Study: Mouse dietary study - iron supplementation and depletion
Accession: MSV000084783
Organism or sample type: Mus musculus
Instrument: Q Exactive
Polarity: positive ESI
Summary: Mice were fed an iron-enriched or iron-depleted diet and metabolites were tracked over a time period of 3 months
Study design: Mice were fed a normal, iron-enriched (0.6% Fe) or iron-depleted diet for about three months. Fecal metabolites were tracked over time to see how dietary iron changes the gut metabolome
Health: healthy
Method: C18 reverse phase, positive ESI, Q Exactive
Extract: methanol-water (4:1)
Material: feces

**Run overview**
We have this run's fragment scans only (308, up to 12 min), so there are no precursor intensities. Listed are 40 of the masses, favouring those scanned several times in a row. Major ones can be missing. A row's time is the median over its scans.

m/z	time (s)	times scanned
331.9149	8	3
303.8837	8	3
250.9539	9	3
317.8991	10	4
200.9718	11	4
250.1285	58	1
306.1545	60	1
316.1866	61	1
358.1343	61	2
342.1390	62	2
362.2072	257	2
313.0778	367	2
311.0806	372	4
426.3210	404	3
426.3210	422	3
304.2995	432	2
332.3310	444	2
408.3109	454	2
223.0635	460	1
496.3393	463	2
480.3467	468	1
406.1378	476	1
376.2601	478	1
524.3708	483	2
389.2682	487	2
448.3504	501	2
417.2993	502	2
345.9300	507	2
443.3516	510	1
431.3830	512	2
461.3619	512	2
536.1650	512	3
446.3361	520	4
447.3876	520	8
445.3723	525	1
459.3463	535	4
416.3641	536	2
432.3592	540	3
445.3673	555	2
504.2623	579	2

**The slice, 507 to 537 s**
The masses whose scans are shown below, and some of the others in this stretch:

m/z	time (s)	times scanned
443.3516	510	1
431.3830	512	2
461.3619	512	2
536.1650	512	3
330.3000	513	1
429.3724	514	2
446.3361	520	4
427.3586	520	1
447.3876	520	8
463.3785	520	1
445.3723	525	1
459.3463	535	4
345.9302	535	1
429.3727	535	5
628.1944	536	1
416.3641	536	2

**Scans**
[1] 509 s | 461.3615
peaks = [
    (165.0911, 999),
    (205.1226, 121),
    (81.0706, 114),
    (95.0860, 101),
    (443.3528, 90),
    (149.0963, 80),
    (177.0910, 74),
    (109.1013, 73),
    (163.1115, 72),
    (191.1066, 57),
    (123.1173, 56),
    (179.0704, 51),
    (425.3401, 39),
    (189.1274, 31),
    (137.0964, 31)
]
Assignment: Ion formula C29H49O4+; adduct and structure open. (p = 1.00). Class: Prenol lipids.
Peak assignments:
81.0706 = C6H9+
95.0860 = C7H11+
109.1013 = C8H13+
123.1173 = C9H15+
149.0963 = C10H13O+
163.1115 = C11H15O+
165.0911 = C10H13O2+
177.0910 = C11H13O2+
179.0704 = C10H11O3+
191.1066 = C12H15O2+
205.1226 = C13H17O2+
443.3528 = C29H47O3+ (H2O lost)

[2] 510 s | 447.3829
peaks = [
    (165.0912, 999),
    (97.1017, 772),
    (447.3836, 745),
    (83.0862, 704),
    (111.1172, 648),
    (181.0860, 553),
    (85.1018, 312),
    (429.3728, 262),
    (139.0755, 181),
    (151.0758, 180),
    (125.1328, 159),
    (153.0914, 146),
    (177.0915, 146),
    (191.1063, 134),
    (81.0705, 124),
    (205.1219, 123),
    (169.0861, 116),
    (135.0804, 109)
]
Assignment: Ion formula C29H51O3+; adduct and structure open. (p = 1.00). Class: Prenol lipids.
Peak assignments:
81.0705 = C6H9+
83.0862 = C6H11+
85.1018 = C6H13+
97.1017 = C7H13+
111.1172 = C8H15+
125.1328 = C9H17+
135.0804 = C9H11O+
139.0755 = C8H11O2+
151.0758 = C9H11O2+
153.0914 = C9H13O2+
165.0912 = C10H13O2+
169.0861 = C9H13O3+
177.0915 = C11H13O2+
181.0860 = C10H13O3+
191.1063 = C12H15O2+
205.1219 = C13H17O2+
429.3728 = C29H49O2+ (H2O lost)
447.3836 = precursor

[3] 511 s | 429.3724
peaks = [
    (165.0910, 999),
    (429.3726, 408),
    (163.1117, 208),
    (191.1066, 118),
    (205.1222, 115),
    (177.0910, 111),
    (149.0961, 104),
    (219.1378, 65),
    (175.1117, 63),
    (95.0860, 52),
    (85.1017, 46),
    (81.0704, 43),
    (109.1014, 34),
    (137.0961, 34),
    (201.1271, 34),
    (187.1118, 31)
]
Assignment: Ion formula C29H49O2+; adduct and structure open. (p = 0.99). Class: Prenol lipids.
Peak assignments:
81.0704 = C6H9+
85.1017 = C6H13+
95.0860 = C7H11+
149.0961 = C10H13O+
163.1117 = C11H15O+
165.0910 = C10H13O2+
175.1117 = C12H15O+
177.0910 = C11H13O2+
191.1066 = C12H15O2+
205.1222 = C13H17O2+
219.1378 = C14H19O2+
429.3726 = precursor

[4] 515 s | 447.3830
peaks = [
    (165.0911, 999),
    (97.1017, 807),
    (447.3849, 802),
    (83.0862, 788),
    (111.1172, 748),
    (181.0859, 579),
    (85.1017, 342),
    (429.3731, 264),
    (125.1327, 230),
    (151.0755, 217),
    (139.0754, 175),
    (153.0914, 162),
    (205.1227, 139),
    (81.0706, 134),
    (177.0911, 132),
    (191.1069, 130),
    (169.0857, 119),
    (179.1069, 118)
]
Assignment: Ion formula C29H51O3+; adduct and structure open. (p = 1.00). Class: Prenol lipids.
Peak assignments:
81.0706 = C6H9+
83.0862 = C6H11+
85.1017 = C6H13+
97.1017 = C7H13+
111.1172 = C8H15+
125.1327 = C9H17+
139.0754 = C8H11O2+
151.0755 = C9H11O2+
153.0914 = C9H13O2+
165.0911 = C10H13O2+
169.0857 = C9H13O3+
177.0911 = C11H13O2+
179.1069 = C11H15O2+
181.0859 = C10H13O3+
191.1069 = C12H15O2+
205.1227 = C13H17O2+
429.3731 = C29H49O2+ (H2O lost)
447.3849 = precursor

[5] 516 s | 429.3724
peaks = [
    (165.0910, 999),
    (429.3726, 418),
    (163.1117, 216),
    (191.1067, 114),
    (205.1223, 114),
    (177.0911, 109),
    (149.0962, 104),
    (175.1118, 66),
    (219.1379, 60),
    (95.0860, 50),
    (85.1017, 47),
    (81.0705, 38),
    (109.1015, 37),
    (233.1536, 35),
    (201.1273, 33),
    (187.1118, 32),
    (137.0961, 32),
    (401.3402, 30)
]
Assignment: Ion formula C29H49O2+; adduct and structure open. (p = 0.99). Class: Prenol lipids.
Peak assignments:
85.1017 = C6H13+
95.0860 = C7H11+
149.0962 = C10H13O+
163.1117 = C11H15O+
165.0910 = C10H13O2+
175.1118 = C12H15O+
177.0911 = C11H13O2+
191.1067 = C12H15O2+
205.1223 = C13H17O2+
219.1379 = C14H19O2+
429.3726 = precursor

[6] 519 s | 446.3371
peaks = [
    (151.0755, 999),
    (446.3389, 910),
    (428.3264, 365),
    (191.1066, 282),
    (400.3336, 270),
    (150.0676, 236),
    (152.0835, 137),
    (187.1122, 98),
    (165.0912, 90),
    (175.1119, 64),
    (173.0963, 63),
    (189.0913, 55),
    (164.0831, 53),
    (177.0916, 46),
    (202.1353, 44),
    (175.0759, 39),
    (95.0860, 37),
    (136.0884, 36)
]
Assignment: Formula only (level 4): C26H43N3O3, [M+H]+.
Peak assignments:
150.0676 = C9H10O2+•
151.0755 = C9H11O2+
152.0835 = C9H12O2+•
165.0912 = C10H13O2+
173.0963 = C12H13O+
175.1119 = C12H15O+
177.0916 = C11H13O2+
187.1122 = C13H15O+
189.0913 = C12H13O2+
191.1066 = C12H15O2+
400.3336 = C25H42N3O+ (CH2O2 lost)
428.3264 = C26H42N3O2+ (H2O lost)
446.3389 = precursor

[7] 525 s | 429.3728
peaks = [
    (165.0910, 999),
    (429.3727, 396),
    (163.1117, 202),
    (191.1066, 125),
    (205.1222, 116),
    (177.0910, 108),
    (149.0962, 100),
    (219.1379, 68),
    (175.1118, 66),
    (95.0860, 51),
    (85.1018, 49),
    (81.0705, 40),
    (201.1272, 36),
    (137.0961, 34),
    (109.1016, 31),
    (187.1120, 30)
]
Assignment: Ion formula C29H49O2+; adduct and structure open. (p = 0.99). Class: Prenol lipids.
Peak assignments:
81.0705 = C6H9+
85.1018 = C6H13+
95.0860 = C7H11+
149.0962 = C10H13O+
163.1117 = C11H15O+
165.0910 = C10H13O2+
175.1118 = C12H15O+
177.0910 = C11H13O2+
191.1066 = C12H15O2+
205.1222 = C13H17O2+
219.1379 = C14H19O2+
429.3727 = precursor

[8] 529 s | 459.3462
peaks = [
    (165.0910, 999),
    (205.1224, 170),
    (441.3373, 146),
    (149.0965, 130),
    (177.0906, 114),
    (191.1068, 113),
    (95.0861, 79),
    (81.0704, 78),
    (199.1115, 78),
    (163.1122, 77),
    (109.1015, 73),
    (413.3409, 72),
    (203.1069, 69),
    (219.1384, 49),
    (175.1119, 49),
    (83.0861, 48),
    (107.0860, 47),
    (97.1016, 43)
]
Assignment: Ion formula C29H47O4+; adduct and structure open. (p = 1.00). Class: Prenol lipids.
Peak assignments:
81.0704 = C6H9+
83.0861 = C6H11+
95.0861 = C7H11+
97.1016 = C7H13+
107.0860 = C8H11+
109.1015 = C8H13+
149.0965 = C10H13O+
163.1122 = C11H15O+
165.0910 = C10H13O2+
175.1119 = C12H15O+
177.0906 = C11H13O2+
191.1068 = C12H15O2+
199.1115 = C14H15O+
203.1069 = C13H15O2+
205.1224 = C13H17O2+
219.1384 = C14H19O2+
413.3409 = C28H45O2+ (CH2O2 lost)
441.3373 = C29H45O3+ (H2O lost)

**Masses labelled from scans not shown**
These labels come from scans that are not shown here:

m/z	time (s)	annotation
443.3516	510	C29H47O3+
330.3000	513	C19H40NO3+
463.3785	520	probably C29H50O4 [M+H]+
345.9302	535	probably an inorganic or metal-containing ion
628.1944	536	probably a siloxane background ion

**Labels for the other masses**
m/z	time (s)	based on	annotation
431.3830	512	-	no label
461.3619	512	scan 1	C29H49O4+
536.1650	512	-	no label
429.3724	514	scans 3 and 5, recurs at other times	C29H49O2+ (perhaps background, or a peak's tail)
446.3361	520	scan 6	probably C26H43N3O3 [M+H]+
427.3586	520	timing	probably [M+H-2H2O]+ of the molecule that gives 463.3785 (C29H50O4)
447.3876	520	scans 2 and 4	C29H51O3+
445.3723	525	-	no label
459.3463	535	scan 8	C29H47O4+
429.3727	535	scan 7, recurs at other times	C29H49O2+ (perhaps background, or a peak's tail)
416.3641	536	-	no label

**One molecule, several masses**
- At 520 s, 2 masses probably come from one molecule, C29H50O4: 463.3785 [M+H]+ and 427.3586 [M+H-2H2O]+.